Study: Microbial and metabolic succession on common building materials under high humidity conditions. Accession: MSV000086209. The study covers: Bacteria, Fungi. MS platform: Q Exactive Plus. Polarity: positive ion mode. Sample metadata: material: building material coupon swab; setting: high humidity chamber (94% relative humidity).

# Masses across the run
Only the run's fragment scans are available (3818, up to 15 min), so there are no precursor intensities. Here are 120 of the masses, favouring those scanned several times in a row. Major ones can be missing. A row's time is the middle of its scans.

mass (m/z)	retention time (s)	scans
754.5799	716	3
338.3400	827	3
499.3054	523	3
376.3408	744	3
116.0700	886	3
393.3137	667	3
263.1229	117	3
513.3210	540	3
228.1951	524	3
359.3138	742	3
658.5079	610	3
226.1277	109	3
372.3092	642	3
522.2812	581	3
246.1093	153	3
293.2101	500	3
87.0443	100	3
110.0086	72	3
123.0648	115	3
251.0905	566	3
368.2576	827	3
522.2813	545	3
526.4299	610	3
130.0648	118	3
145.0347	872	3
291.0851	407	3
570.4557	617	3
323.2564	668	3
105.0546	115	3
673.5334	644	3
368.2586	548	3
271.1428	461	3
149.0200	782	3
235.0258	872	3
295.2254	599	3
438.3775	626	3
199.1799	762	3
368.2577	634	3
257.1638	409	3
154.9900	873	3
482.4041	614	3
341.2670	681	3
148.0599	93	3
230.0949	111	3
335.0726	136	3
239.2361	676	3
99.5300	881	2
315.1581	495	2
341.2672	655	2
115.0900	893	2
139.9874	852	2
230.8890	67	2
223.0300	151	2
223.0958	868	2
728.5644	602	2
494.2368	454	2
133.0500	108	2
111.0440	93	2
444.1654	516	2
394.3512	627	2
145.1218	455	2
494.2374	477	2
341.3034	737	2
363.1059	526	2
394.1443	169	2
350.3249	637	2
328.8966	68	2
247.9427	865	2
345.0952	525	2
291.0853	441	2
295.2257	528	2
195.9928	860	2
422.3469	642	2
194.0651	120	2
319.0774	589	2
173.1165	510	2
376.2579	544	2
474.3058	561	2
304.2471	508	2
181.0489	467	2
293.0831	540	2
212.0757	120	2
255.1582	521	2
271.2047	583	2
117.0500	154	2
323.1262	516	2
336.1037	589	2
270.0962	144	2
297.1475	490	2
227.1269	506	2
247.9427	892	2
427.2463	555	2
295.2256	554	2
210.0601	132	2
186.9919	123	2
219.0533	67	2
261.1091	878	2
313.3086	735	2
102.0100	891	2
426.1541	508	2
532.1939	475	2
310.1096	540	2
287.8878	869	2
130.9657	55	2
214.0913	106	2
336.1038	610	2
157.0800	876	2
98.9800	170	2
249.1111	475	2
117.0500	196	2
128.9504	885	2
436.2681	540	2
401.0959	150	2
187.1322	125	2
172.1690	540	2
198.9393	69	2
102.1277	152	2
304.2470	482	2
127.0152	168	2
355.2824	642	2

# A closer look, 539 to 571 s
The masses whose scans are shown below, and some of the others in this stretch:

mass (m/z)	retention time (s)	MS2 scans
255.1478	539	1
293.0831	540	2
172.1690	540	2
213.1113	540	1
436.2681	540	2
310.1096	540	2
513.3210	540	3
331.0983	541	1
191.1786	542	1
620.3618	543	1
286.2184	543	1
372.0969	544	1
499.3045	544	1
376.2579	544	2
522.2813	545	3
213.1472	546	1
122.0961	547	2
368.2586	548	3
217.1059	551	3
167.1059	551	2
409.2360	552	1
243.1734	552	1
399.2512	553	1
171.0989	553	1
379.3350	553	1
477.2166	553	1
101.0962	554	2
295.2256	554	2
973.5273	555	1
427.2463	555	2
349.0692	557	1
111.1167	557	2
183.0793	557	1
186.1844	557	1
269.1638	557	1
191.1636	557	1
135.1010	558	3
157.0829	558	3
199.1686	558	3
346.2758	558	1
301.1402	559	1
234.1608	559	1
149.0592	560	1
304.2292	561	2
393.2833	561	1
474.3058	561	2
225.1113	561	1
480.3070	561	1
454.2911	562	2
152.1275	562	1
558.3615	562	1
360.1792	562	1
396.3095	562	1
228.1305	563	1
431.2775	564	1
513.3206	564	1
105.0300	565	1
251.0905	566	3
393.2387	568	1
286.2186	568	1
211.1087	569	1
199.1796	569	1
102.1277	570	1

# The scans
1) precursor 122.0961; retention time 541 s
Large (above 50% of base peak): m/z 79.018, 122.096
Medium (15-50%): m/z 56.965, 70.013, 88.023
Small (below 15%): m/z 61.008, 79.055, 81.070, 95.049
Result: Composition C8H12N+; not identified further. A better scan would help confirm this. Much of the strong signal is not assigned to this ion.

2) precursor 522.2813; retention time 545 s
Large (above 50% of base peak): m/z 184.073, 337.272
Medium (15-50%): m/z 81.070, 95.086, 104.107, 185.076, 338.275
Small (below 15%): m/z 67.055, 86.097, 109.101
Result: A weak lead: LPS 18:2, C24H44NO9P, [M+H]+. Estimated probability 0.53.

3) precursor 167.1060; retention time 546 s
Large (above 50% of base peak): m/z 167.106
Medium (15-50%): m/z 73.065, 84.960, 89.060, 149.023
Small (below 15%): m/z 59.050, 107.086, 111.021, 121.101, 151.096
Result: Composition C10H15O2+; not identified further.

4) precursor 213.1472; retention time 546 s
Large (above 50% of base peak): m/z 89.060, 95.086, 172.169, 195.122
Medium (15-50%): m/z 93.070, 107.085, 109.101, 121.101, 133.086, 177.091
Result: Fragments: 121.101 C9H13+, 95.086 C7H11+. Ion formula probably C12H21O3+. Estimated probability 0.83.

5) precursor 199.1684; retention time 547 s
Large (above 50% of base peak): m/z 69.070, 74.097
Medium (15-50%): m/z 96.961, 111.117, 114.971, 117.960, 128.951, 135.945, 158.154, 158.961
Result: Composition C12H23O2+; not identified further. A better scan would help confirm this. Much of the strong signal is not assigned to this ion.

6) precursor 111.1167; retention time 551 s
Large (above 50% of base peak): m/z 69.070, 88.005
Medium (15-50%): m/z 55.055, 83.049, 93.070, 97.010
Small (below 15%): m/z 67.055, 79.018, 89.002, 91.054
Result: Assigned ions: 69.070 C5H9+, 55.055 C4H7+. Composition C8H15+; not identified further. Possibly formed in the source.

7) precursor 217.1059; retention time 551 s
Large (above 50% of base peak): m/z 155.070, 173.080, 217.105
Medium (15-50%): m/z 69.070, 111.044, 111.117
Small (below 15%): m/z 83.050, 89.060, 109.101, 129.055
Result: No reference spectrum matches. Ranked ion formulas (unconfirmed): C10H17O5+ 0.85. Top candidate: [M+H]+ of C10H16O5. Assuming C10H17O5+: fragments: 173.080 C8H13O4+, 155.070 C8H11O3+.

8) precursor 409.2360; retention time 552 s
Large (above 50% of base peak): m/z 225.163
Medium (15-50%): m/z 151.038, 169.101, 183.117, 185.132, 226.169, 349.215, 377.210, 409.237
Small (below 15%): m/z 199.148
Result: Ion formula probably C26H33O4+. Estimated probability 0.77.

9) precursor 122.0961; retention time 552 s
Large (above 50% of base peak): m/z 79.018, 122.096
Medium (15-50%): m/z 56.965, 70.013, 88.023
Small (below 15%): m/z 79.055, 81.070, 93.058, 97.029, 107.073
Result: Composition C8H12N+; not identified further. A better scan would help confirm this. Much of the strong signal is not assigned to this ion.

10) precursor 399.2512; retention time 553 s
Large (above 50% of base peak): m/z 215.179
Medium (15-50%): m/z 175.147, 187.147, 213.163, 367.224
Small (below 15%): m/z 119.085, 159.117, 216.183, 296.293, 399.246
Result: Assigned product ions: 215.179 C16H23+, 213.163 C16H21+, 187.147 C14H19+, 175.147 C13H19+. Ion C25H35O4+, likely [M+H]+ of C25H34O4; structure open. Estimated probability 0.84.

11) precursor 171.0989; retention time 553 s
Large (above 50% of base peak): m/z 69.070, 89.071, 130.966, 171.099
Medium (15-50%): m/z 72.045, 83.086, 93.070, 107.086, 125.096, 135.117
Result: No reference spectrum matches. No formula scored well.

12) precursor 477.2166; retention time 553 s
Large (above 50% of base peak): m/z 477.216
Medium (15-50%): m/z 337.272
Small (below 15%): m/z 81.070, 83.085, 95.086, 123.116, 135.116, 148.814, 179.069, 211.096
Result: Ion formula probably C19H33N4O10+. This spectrum alone may not be enough to confirm it.

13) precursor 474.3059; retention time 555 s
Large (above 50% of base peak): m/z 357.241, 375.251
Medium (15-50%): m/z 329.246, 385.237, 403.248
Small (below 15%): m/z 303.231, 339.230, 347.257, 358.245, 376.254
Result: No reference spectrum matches. No formula scored well.

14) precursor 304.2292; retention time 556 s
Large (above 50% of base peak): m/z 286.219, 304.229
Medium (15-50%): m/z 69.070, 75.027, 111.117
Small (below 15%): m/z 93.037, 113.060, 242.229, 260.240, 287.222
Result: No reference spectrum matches. Ranked ion formulas (unconfirmed): C16H34NO2S+ 0.50. Neutral losses: H2O to 286.219. By mass alone: 111.117 C8H15+, 69.070 C5H9+.

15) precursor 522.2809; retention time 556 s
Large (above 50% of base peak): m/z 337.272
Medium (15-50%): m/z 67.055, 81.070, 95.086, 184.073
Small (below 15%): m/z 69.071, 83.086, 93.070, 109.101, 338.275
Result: A weak lead: LPS 18:2, C24H44NO9P, [M+H]+. Estimated probability 0.52.

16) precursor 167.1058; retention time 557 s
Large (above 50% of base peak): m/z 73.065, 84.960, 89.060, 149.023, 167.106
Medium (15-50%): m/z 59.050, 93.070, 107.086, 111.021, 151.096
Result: Ion formula probably C10H15O2+.

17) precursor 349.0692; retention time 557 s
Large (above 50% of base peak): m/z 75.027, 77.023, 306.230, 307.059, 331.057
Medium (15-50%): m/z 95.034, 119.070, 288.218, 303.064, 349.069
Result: Ion C20H13O6+, likely [M+H]+ of C20H12O6; structure open.

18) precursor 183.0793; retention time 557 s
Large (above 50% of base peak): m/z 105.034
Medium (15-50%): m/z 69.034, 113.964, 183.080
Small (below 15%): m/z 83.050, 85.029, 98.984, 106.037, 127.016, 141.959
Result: Likely Benzophenone, O=C(c1ccccc1)c1ccccc1 (C13H10O, [M+H]+). Estimated probability 0.80. Likely class: Benzene and substituted derivatives.
Ranked candidates for C13H10O [M+H]+: Benzophenone, O=C(c1ccccc1)c1ccccc1, p=80%; 1-phenylhepta-3,5-diyn-1-one, CC#CC#CCC(=O)c1ccccc1, p=4%; something else, p=16%

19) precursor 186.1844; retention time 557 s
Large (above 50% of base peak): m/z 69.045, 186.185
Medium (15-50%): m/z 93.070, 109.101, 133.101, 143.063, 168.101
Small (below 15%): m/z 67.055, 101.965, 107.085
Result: Fragment formulas: 109.101 C8H13+, 93.070 C7H9+. Ion C11H24NO+, likely [M+NH4]+ of C11H20O; structure open.

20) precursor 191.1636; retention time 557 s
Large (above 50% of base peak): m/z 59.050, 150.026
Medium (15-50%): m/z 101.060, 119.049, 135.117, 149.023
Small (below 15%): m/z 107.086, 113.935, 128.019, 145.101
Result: Ion formula probably C10H23O3+. Much of the strong signal is not assigned to this ion.

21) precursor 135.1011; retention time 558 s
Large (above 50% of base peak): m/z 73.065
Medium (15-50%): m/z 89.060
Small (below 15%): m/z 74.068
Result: Likely 2-(2-Ethoxyethoxy)ethanol, CCOCCOCCO (C6H14O3, [M+H]+). Estimated probability 0.80. Likely class: Organooxygen compounds.
Ranked candidates for C6H14O3 [M+H]+: 2-(2-Ethoxyethoxy)ethanol, CCOCCOCCO, p=80%; something else, p=20%

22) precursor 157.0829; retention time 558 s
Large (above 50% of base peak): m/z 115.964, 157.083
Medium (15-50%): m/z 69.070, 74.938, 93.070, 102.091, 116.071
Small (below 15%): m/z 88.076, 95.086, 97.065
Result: Ion formula probably C6H14NaO3+. Another ion of the same compound would help confirm this. Much of the strong signal is not assigned to this ion.

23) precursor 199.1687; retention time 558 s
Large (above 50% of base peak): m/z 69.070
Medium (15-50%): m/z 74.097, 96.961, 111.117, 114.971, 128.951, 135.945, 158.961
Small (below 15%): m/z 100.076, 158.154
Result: Ion C12H23O2+, likely [M+H]+ of C12H22O2; structure open. Estimated probability 0.88.

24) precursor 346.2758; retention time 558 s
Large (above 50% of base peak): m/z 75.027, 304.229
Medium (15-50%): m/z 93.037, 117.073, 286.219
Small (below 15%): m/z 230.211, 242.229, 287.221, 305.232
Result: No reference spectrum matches. Ranked ion formulas (unconfirmed): C19H40NO2S+ 0.41. Neutral losses: C3H6 to 304.229.

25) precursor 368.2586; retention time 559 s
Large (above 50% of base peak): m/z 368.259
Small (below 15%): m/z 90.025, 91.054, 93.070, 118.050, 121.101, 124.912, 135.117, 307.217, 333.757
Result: Ion formula probably C24H34NO2+. A better scan would help confirm this.

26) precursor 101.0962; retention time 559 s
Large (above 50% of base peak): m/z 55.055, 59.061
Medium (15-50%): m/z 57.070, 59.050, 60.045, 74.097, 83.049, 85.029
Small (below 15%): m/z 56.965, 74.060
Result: Fragments: 59.050 C3H7O+, 55.055 C4H7+. Ion C6H13O+, likely [M+H]+ of C6H12O; structure open.

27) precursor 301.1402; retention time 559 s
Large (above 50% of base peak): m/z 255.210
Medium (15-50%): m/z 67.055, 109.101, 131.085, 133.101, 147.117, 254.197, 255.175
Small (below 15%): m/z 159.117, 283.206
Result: Assigned product ions: 133.101 C10H13+, 131.085 C10H11+, 109.101 C8H13+. Ion formula probably C16H22NaO4+.

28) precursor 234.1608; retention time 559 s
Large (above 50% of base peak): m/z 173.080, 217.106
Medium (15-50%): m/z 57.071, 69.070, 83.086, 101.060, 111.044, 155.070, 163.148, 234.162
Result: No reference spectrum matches. No formula scored well. By mass alone: 163.148 C12H19+, 83.086 C6H11+, 69.070 C5H9+, 57.071 C4H9+.

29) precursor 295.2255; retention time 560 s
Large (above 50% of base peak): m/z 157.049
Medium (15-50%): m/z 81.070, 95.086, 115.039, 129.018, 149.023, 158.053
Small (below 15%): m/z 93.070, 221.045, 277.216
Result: Ion formula probably C18H31O3+. Much of the strong signal is not assigned to this ion.

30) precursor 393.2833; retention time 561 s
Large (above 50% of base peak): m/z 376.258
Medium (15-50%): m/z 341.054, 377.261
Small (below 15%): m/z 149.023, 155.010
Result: Fragment formulas: 376.258 C21H34N3O3+, 149.023 C8H5O3+. Ion formula probably C21H37N4O3+. Estimated probability 0.64.
Ranked candidates for C21H33N3O3 [M+NH4]+: CC(C)(C)C(=O)Nc1cc(NC(=O)C(C)(C)C)cc(NC(=O)C(C)(C)C)c1, p=25%; something else, p=75%

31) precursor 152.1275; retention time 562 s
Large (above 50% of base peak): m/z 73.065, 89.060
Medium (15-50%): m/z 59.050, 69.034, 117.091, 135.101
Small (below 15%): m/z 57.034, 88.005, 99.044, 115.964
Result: Likely 2-(2-Ethoxyethoxy)ethanol, CCOCCOCCO (C6H14O3, [M+NH4]+). Estimated probability 0.77. Likely class: Organooxygen compounds.
Ranked candidates for C6H14O3 [M+NH4]+: 2-(2-Ethoxyethoxy)ethanol, CCOCCOCCO, p=77%; something else, p=23%

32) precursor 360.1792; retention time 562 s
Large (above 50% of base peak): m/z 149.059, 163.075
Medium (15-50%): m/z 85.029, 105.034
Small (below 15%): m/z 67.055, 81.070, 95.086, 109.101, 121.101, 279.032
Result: Assigned ions: 163.075 C10H11O2+, 149.059 C9H9O2+, 105.034 C7H5O+. Ion formula probably C20H26NO5+. Estimated probability 0.75.

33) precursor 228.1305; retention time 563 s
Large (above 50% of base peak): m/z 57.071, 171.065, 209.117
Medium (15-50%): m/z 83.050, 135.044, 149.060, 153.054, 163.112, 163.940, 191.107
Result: Ion formula probably C12H19O4+. The selected precursor is its M+1 isotope peak. Estimated probability 0.66.

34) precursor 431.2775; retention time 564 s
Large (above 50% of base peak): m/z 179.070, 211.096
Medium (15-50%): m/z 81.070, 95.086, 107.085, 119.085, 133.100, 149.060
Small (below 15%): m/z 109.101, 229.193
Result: Ion formula probably C26H39O5+. Estimated probability 0.57.

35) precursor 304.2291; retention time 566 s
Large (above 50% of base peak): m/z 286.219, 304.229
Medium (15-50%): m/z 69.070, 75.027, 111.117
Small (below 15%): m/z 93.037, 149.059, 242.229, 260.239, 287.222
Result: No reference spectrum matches. Ranked ion formulas (unconfirmed): C16H34NO2S+ 0.55. Top candidate: [M+H]+ of C16H33NO2S. Assuming C16H34NO2S+: fragment formulas: 286.219 C16H32NOS+, 111.117 C8H15+, 75.027 C3H7S+. Neutral losses: H2O to 286.219.

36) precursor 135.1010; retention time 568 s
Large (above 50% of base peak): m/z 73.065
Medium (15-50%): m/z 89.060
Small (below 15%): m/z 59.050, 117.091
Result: Assigned ions: 89.060 C4H9O2+, 73.065 C4H9O+. Likely 2-(2-Ethoxyethoxy)ethanol, CCOCCOCCO (C6H14O3, [M+H]+). Estimated probability 0.80. Likely class: Organooxygen compounds.
Ranked candidates for C6H14O3 [M+H]+: 2-(2-Ethoxyethoxy)ethanol, CCOCCOCCO, p=80%; something else, p=20%

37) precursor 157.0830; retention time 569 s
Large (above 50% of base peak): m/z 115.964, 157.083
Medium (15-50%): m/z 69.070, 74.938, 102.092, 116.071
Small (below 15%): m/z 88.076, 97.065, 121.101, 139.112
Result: Ion formula probably C6H14NaO3+. Another ion of the same compound would help confirm this. Much of the strong signal is not assigned to this ion.

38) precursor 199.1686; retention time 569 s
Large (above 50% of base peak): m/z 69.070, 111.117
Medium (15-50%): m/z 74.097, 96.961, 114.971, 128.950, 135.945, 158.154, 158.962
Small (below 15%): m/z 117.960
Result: Peaks explained: 111.117 C8H15+, 69.070 C5H9+. Composition C12H23O2+; not identified further. Much of the strong signal is not assigned to this ion.

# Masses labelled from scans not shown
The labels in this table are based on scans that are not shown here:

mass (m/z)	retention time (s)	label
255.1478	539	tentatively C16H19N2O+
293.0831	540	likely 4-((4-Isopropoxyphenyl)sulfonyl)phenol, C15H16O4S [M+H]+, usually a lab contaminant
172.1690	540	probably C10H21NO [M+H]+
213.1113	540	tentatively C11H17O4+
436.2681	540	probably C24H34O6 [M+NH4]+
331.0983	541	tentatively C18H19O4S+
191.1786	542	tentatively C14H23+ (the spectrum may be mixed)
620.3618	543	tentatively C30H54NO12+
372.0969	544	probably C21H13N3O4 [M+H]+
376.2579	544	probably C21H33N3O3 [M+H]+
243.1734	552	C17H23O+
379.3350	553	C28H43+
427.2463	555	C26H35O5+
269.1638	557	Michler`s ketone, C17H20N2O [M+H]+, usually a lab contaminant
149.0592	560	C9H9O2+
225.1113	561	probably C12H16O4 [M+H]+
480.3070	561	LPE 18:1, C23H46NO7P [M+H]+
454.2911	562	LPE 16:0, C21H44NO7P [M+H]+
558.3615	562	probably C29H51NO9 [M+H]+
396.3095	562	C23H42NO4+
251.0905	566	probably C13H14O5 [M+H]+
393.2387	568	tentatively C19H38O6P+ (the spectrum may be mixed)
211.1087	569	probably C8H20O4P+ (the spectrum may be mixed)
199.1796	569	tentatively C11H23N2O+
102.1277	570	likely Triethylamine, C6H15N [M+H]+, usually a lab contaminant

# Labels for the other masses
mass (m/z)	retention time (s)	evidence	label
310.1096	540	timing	probably [M+NH4]+ of the molecule that gives 293.0831 (likely 4-((4-Isopropoxyphenyl)sulfonyl)phenol), usually a lab contaminant
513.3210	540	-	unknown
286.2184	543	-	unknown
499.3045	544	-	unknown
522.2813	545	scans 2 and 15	tentatively LPS 18:2, C24H44NO9P [M+H]+
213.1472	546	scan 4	tentatively C12H21O3+
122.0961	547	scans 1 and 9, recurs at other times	probably C8H12N+ (the spectrum may be mixed) (perhaps background, or a peak's tail)
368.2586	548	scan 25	tentatively C24H34NO2+
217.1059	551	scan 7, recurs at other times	unknown (perhaps background, or a peak's tail)
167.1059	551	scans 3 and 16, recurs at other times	probably C10H15O2+ (perhaps background, or a peak's tail)
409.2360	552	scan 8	tentatively C26H33O4+
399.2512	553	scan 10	probably C25H34O4 [M+H]+
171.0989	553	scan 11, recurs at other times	unknown (perhaps background, or a peak's tail)
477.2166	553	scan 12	tentatively C19H33N4O10+
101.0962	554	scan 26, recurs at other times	probably C6H12O [M+H]+ (perhaps background, or a peak's tail)
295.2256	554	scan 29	tentatively C18H31O3+ (the spectrum may be mixed)
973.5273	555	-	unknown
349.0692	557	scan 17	probably C20H12O6 [M+H]+
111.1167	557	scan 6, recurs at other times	probably C8H15+ (perhaps background, or a peak's tail)
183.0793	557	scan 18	likely Benzophenone, C13H10O [M+H]+, usually a lab contaminant
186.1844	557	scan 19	probably C11H20O [M+NH4]+
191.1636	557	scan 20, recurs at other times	tentatively C10H23O3+ (the spectrum may be mixed) (perhaps background, or a peak's tail)
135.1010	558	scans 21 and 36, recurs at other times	likely 2-(2-Ethoxyethoxy)ethanol, C6H14O3 [M+H]+, usually a lab contaminant (perhaps background, or a peak's tail)
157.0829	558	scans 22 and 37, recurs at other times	tentatively C6H14NaO3+ (the spectrum may be mixed) (perhaps background, or a peak's tail)
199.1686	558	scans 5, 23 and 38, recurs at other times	probably C12H22O2 [M+H]+ (perhaps background, or a peak's tail)
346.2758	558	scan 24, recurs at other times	unknown (perhaps background, or a peak's tail)
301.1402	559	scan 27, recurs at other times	tentatively C16H22NaO4+ (perhaps background, or a peak's tail)
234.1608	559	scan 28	unknown
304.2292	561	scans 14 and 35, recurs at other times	unknown (perhaps background, or a peak's tail)
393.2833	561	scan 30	tentatively C21H37N4O3+
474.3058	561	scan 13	unknown
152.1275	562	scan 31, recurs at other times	likely 2-(2-Ethoxyethoxy)ethanol, C6H14O3 [M+NH4]+, usually a lab contaminant (perhaps background, or a peak's tail)
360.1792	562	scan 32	tentatively C20H26NO5+
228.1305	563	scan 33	perhaps an isotope peak of C12H19O4+
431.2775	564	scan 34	tentatively C26H39O5+
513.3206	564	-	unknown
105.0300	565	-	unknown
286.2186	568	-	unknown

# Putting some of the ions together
- At 540 s, 2 masses probably come from one molecule, likely 4-((4-Isopropoxyphenyl)sulfonyl)phenol (C15H16O4S), usually a lab contaminant: 293.0831 [M+H]+ and 310.1096 [M+NH4]+.